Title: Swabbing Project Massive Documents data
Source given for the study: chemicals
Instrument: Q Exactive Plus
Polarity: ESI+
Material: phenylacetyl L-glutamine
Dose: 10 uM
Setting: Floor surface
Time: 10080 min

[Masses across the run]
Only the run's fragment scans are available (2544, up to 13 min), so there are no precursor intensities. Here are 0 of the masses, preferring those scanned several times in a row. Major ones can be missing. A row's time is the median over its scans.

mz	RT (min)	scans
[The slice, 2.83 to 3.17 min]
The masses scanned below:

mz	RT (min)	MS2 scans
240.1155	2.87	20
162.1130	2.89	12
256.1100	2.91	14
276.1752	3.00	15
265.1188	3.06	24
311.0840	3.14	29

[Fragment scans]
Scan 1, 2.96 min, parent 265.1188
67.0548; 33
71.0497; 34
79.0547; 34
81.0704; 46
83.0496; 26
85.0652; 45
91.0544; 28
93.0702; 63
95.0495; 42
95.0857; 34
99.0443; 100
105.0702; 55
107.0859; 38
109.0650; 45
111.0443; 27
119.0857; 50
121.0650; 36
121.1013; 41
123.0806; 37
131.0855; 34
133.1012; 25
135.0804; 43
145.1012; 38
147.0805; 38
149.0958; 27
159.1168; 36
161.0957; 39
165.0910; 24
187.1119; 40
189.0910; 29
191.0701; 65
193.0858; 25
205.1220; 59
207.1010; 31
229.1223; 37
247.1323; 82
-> [M+H]+ of C13H16N2O4, probably Phenylacetylglutamine, NC(=O)CCC(NC(=O)Cc1ccccc1)C(=O)O. This scan alone may not settle the call.
Structure candidates for C13H16N2O4 [M+H]+, most likely first: Phenylacetylglutamine, NC(=O)CCC(NC(=O)Cc1ccccc1)C(=O)O 0.75; not listed 0.25
Peaks: m/z 67.0548 C5H7+; m/z 71.0497 C4H7O+; m/z 79.0547 C6H7+ (piece *c1ccccc1); m/z 81.0704 C6H9+; m/z 83.0496 C5H7O+; m/z 85.0652 C5H9O+; m/z 91.0544 C7H7+ benzyl/tropylium; m/z 93.0702 C7H9+ (piece *Cc1ccccc1); m/z 95.0495 C6H7O+; m/z 95.0857 C7H11+; m/z 99.0443 C5H7O2+; m/z 105.0702 C8H9+; m/z 107.0859 C8H11+; m/z 109.0650 C7H9O+; m/z 111.0443 C6H7O2+; m/z 119.0857 C9H11+; m/z 121.0650 C8H9O+ (piece *C(=O)Cc1ccccc1); m/z 121.1013 C9H13+; m/z 131.0855 C10H11+; m/z 133.1012 C10H13+; m/z 135.0804 C9H11O+; m/z 145.1012 C11H13+; m/z 147.0805 C10H11O+; m/z 149.0958 C10H13O+; m/z 159.1168 C12H15+; m/z 161.0957 C11H13O+; m/z 165.0910 C10H13O2+; m/z 189.0910 C12H13O2+ (loss of CH4N2O2); m/z 191.0701 C11H11O3+ (loss of C2H6N2O); m/z 193.0858 C11H13O3+ (loss of C2H4N2O); m/z 207.1010 C12H15O3+ (loss of CH2N2O)

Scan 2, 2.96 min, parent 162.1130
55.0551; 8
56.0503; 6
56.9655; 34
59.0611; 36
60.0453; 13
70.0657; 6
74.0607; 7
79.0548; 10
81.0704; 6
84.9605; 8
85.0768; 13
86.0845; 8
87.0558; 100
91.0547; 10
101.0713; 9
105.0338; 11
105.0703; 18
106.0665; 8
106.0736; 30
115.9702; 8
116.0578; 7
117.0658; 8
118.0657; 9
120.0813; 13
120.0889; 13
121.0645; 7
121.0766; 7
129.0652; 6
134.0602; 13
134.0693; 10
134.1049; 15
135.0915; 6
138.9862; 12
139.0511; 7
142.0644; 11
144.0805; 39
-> Tentative composition C7H16NO3+. Some main peaks are unassigned, so the spectrum may be mixed.

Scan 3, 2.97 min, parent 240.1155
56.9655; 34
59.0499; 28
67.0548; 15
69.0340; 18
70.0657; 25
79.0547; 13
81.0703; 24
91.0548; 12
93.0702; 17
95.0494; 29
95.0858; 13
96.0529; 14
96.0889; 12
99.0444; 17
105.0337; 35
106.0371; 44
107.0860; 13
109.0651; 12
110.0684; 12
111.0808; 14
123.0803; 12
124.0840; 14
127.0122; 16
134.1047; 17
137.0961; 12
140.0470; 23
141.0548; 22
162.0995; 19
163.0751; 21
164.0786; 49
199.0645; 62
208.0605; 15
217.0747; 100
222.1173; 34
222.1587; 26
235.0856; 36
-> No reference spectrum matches. Formula: undetermined. By mass alone: 107.0860 C8H11+, 95.0858 C7H11+, 93.0702 C7H9+, 91.0548 C7H7+, 81.0703 C6H9+, 79.0547 C6H7+, 70.0657 C4H8N+, 69.0340 C4H5O+, 67.0548 C5H7+, 59.0499 C3H7O+. Often a marker: 70.0657 (proline immonium); isomers are possible.

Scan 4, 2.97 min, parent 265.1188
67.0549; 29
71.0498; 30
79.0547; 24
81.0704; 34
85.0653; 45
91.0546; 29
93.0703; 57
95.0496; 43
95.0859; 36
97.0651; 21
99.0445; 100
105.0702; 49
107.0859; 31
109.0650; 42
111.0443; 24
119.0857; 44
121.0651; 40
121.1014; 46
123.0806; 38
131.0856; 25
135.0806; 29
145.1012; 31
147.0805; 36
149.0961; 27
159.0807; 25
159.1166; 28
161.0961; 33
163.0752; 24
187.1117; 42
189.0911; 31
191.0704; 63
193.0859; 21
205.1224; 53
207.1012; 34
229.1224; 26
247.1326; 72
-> [M+H]+ of C13H16N2O4, probably Phenylacetylglutamine, NC(=O)CCC(NC(=O)Cc1ccccc1)C(=O)O. This scan alone may not settle the call.
Structure candidates for C13H16N2O4 [M+H]+, most likely first: Phenylacetylglutamine, NC(=O)CCC(NC(=O)Cc1ccccc1)C(=O)O 0.75; not listed 0.25
Peaks: m/z 67.0549 C5H7+; m/z 71.0498 C4H7O+; m/z 79.0547 C6H7+ (piece *c1ccccc1); m/z 81.0704 C6H9+; m/z 85.0653 C5H9O+; m/z 91.0546 C7H7+ benzyl/tropylium; m/z 93.0703 C7H9+ (piece *Cc1ccccc1); m/z 95.0496 C6H7O+; m/z 95.0859 C7H11+; m/z 97.0651 C6H9O+; m/z 99.0445 C5H7O2+; m/z 105.0702 C8H9+; m/z 107.0859 C8H11+; m/z 109.0650 C7H9O+; m/z 111.0443 C6H7O2+; m/z 119.0857 C9H11+; m/z 121.0651 C8H9O+ (piece *C(=O)Cc1ccccc1); m/z 121.1014 C9H13+; m/z 131.0856 C10H11+; m/z 135.0806 C9H11O+; m/z 145.1012 C11H13+; m/z 147.0805 C10H11O+; m/z 149.0961 C10H13O+; m/z 159.0807 C11H11O+; m/z 159.1166 C12H15+; m/z 161.0961 C11H13O+; m/z 163.0752 C10H11O2+; m/z 189.0911 C12H13O2+ (loss of CH4N2O2); m/z 191.0704 C11H11O3+ (loss of C2H6N2O); m/z 193.0859 C11H13O3+ (loss of C2H4N2O); m/z 207.1012 C12H15O3+ (loss of CH2N2O)

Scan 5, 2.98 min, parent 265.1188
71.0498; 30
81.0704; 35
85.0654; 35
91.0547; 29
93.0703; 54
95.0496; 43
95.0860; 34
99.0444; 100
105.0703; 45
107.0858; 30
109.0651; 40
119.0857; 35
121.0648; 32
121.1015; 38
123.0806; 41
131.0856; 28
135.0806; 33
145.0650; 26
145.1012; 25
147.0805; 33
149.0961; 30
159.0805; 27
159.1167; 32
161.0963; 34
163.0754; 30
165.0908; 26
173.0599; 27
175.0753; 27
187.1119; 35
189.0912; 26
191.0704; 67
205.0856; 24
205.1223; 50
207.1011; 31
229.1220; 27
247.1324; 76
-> [M+H]+ of C13H16N2O4, probably Phenylacetylglutamine, NC(=O)CCC(NC(=O)Cc1ccccc1)C(=O)O. This scan alone may not settle the call.
Structure candidates for C13H16N2O4 [M+H]+, most likely first: Phenylacetylglutamine, NC(=O)CCC(NC(=O)Cc1ccccc1)C(=O)O 0.75; not listed 0.25
Peaks: m/z 71.0498 C4H7O+; m/z 81.0704 C6H9+; m/z 85.0654 C5H9O+; m/z 91.0547 C7H7+ benzyl/tropylium; m/z 93.0703 C7H9+ (piece *Cc1ccccc1); m/z 95.0496 C6H7O+; m/z 95.0860 C7H11+; m/z 99.0444 C5H7O2+; m/z 105.0703 C8H9+; m/z 107.0858 C8H11+; m/z 109.0651 C7H9O+; m/z 119.0857 C9H11+; m/z 121.0648 C8H9O+ (piece *C(=O)Cc1ccccc1); m/z 121.1015 C9H13+; m/z 131.0856 C10H11+; m/z 135.0806 C9H11O+; m/z 145.0650 C10H9O+; m/z 145.1012 C11H13+; m/z 147.0805 C10H11O+; m/z 149.0961 C10H13O+; m/z 159.0805 C11H11O+; m/z 159.1167 C12H15+; m/z 161.0963 C11H13O+; m/z 163.0754 C10H11O2+; m/z 165.0908 C10H13O2+; m/z 173.0599 C11H9O2+ (loss of C2H8N2O2); m/z 175.0753 C11H11O2+ (loss of C2H6N2O2); m/z 189.0912 C12H13O2+ (loss of CH4N2O2); m/z 191.0704 C11H11O3+ (loss of C2H6N2O); m/z 205.0856 C12H13O3+ (loss of CH4N2O); m/z 207.1011 C12H15O3+ (loss of CH2N2O)

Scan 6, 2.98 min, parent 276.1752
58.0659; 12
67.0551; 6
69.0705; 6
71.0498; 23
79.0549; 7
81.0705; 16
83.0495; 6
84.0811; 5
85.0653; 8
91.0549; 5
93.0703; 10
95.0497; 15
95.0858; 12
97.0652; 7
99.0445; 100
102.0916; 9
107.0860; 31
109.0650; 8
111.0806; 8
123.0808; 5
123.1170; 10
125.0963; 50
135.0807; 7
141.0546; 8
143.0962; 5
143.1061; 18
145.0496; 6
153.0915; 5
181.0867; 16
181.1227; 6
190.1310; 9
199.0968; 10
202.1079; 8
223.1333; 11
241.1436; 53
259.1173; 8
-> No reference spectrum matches. Formula: undetermined. By mass alone: 123.1170 C9H15+, 95.0858 C7H11+, 93.0703 C7H9+, 91.0549 C7H7+, 84.0811 C5H10N+, 81.0705 C6H9+, 79.0549 C6H7+, 71.0498 C4H7O+, 69.0705 C5H9+, 67.0551 C5H7+, 58.0659 C3H8N+.

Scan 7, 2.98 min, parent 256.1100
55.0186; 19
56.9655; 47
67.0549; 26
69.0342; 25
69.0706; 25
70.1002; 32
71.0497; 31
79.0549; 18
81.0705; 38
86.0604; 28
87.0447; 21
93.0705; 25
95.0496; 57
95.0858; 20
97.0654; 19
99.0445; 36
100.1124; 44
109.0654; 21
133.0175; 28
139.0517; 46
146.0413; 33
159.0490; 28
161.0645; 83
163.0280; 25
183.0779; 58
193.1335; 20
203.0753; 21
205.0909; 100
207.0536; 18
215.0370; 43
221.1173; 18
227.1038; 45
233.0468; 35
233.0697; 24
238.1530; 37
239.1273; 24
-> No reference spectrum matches. Formula: undetermined. By mass alone: 109.0654 C7H9O+, 100.1124 C6H14N+, 97.0654 C6H9O+, 95.0858 C7H11+, 93.0705 C7H9+, 87.0447 C4H7O2+, 86.0604 C4H8NO+, 81.0705 C6H9+, 79.0549 C6H7+, 71.0497 C4H7O+, 69.0706 C5H9+, 69.0342 C4H5O+, 67.0549 C5H7+, 55.0186 C3H3O+.

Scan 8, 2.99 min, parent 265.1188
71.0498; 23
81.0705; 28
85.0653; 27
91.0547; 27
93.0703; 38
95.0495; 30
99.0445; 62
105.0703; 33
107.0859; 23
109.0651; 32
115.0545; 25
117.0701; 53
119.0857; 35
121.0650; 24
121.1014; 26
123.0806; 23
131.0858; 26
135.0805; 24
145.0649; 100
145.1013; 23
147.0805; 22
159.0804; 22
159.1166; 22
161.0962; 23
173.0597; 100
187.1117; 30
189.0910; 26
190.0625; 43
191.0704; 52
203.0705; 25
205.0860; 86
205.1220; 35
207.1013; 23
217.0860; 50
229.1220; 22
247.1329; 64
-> Tentative composition C13H17N2O4+.
Peaks: m/z 71.0498 C4H7O+; m/z 81.0705 C6H9+; m/z 85.0653 C5H9O+; m/z 91.0547 C7H7+; m/z 93.0703 C7H9+; m/z 95.0495 C6H7O+; m/z 99.0445 C5H7O2+; m/z 105.0703 C8H9+; m/z 107.0859 C8H11+; m/z 109.0651 C7H9O+; m/z 115.0545 C9H7+; m/z 117.0701 C9H9+; m/z 119.0857 C9H11+; m/z 121.0650 C8H9O+; m/z 121.1014 C9H13+; m/z 131.0858 C10H11+; m/z 135.0805 C9H11O+; m/z 145.0649 C10H9O+; m/z 145.1013 C11H13+; m/z 147.0805 C10H11O+; m/z 159.0804 C11H11O+; m/z 159.1166 C12H15+; m/z 161.0962 C11H13O+; m/z 173.0597 C11H9O2+ (loss of C2H8N2O2); m/z 189.0910 C12H13O2+ (loss of CH4N2O2); m/z 190.0625 C11H10O3+•; m/z 191.0704 C11H11O3+ (loss of C2H6N2O); m/z 203.0705 C12H11O3+ (loss of CH6N2O); m/z 205.0860 C12H13O3+ (loss of CH4N2O); m/z 207.1013 C12H15O3+ (loss of CH2N2O)

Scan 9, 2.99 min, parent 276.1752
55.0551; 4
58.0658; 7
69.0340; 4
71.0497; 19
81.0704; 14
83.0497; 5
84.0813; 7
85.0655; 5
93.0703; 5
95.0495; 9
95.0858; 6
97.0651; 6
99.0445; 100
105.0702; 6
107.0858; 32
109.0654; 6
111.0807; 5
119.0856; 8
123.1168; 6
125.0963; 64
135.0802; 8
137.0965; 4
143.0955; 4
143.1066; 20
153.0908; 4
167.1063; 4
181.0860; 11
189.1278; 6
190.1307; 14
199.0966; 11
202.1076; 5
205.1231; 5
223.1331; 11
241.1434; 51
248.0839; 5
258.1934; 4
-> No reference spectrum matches. Formula: undetermined. By mass alone: 123.1168 C9H15+, 119.0856 C9H11+, 105.0702 C8H9+, 95.0858 C7H11+, 85.0655 C5H9O+, 84.0813 C5H10N+, 81.0704 C6H9+, 71.0497 C4H7O+, 58.0658 C3H8N+.

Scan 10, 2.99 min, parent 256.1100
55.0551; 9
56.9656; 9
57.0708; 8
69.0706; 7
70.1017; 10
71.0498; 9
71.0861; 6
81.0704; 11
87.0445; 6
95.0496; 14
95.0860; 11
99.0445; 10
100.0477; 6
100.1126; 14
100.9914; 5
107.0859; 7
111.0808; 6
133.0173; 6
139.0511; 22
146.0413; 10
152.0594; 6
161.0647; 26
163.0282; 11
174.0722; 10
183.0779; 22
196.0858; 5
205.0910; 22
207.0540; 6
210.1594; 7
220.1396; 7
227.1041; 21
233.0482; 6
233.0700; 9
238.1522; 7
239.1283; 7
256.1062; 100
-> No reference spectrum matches. Formula: undetermined. By mass alone: 107.0859 C8H11+, 100.1126 C6H14N+, 95.0860 C7H11+, 87.0445 C4H7O2+, 81.0704 C6H9+, 71.0861 C5H11+, 71.0498 C4H7O+, 69.0706 C5H9+, 57.0708 C4H9+, 55.0551 C4H7+.

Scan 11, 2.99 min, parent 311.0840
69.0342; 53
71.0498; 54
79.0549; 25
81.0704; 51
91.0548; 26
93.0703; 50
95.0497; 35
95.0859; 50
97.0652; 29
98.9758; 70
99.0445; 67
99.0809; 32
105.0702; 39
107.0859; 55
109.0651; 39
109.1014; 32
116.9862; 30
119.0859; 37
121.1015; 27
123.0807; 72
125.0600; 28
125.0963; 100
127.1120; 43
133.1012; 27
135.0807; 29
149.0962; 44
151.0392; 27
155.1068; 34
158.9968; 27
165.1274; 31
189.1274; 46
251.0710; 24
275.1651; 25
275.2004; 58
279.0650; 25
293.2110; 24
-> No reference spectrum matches. Formula: undetermined. By mass alone: 119.0859 C9H11+, 109.1014 C8H13+, 107.0859 C8H11+, 105.0702 C8H9+, 95.0859 C7H11+, 93.0703 C7H9+, 91.0548 C7H7+, 81.0704 C6H9+, 79.0549 C6H7+, 71.0498 C4H7O+, 69.0342 C4H5O+. Often a marker: 91.0548 (benzyl or tropylium); isomers are possible.

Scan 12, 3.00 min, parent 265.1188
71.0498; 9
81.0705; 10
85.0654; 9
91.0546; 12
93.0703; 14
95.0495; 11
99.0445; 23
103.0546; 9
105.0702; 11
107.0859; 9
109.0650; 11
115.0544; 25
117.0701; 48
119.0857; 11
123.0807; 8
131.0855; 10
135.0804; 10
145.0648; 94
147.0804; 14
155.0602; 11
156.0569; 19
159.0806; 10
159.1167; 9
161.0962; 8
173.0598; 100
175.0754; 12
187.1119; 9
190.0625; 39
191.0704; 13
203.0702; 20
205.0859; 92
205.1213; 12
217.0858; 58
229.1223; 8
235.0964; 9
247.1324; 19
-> Ion C13H17N2O4+, likely [M+H]+ of C13H16N2O4; structure open.
Peaks: m/z 71.0498 C4H7O+; m/z 81.0705 C6H9+; m/z 85.0654 C5H9O+; m/z 91.0546 C7H7+; m/z 93.0703 C7H9+; m/z 95.0495 C6H7O+; m/z 99.0445 C5H7O2+; m/z 103.0546 C8H7+; m/z 105.0702 C8H9+; m/z 107.0859 C8H11+; m/z 109.0650 C7H9O+; m/z 115.0544 C9H7+; m/z 117.0701 C9H9+; m/z 119.0857 C9H11+; m/z 131.0855 C10H11+; m/z 135.0804 C9H11O+; m/z 145.0648 C10H9O+; m/z 147.0804 C10H11O+; m/z 155.0602 C10H7N2+; m/z 156.0569 C11H8O+•; m/z 159.0806 C11H11O+; m/z 159.1167 C12H15+; m/z 161.0962 C11H13O+; m/z 173.0598 C11H9O2+ (loss of C2H8N2O2); m/z 175.0754 C11H11O2+ (loss of C2H6N2O2); m/z 190.0625 C11H10O3+•; m/z 191.0704 C11H11O3+ (loss of C2H6N2O); m/z 203.0702 C12H11O3+ (loss of CH6N2O); m/z 205.0859 C12H13O3+ (loss of CH4N2O)

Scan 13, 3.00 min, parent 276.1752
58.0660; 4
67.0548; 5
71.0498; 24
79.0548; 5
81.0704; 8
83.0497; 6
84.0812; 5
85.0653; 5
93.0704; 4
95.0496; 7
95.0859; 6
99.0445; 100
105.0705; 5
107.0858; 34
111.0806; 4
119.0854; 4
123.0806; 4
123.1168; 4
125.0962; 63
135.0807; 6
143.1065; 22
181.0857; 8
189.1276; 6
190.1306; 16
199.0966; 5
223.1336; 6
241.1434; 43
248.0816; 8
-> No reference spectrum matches. Formula: undetermined. By mass alone: 95.0859 C7H11+, 83.0497 C5H7O+, 81.0704 C6H9+, 79.0548 C6H7+, 71.0498 C4H7O+.

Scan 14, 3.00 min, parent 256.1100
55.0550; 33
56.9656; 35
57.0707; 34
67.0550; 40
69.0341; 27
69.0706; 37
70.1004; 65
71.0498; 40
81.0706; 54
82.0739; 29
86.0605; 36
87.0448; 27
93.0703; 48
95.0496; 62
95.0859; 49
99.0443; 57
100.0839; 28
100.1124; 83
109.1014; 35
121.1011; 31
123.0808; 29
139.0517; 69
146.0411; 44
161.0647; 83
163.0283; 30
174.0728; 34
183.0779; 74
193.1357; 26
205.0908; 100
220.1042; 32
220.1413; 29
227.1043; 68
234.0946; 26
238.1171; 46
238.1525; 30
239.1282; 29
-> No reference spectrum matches. Formula: undetermined. By mass alone: 121.1011 C9H13+, 109.1014 C8H13+, 100.1124 C6H14N+, 95.0859 C7H11+, 93.0703 C7H9+, 87.0448 C4H7O2+, 86.0605 C4H8NO+, 81.0706 C6H9+, 71.0498 C4H7O+, 69.0706 C5H9+, 69.0341 C4H5O+, 67.0550 C5H7+, 57.0707 C4H9+, 55.0550 C4H7+.

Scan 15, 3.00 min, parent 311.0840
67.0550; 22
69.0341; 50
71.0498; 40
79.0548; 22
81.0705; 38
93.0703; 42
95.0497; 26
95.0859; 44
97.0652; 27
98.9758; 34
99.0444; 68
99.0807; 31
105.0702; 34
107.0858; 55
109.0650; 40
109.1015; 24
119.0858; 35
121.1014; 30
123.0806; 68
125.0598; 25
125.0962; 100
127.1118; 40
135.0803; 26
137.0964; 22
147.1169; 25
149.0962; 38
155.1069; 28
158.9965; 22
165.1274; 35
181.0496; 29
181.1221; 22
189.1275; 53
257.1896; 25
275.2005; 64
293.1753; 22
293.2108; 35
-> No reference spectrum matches. Formula: undetermined. By mass alone: 119.0858 C9H11+, 109.1015 C8H13+, 107.0858 C8H11+, 105.0702 C8H9+, 95.0859 C7H11+, 95.0497 C6H7O+, 93.0703 C7H9+, 81.0705 C6H9+, 79.0548 C6H7+, 71.0498 C4H7O+, 69.0341 C4H5O+, 67.0550 C5H7+.

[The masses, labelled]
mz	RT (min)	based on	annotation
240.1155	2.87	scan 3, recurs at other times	not assigned (perhaps background, or a peak's tail)
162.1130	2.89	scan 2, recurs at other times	tentatively C7H16NO3+ (the spectrum may be mixed) (perhaps background, or a peak's tail)
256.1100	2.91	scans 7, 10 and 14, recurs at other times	not assigned (perhaps background, or a peak's tail)
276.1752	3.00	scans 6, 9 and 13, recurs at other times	not assigned (perhaps background, or a peak's tail)
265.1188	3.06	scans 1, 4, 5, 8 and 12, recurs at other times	likely Phenylacetylglutamine, C13H16N2O4 [M+H]+ (perhaps background, or a peak's tail)
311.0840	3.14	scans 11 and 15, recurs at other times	not assigned (perhaps background, or a peak's tail)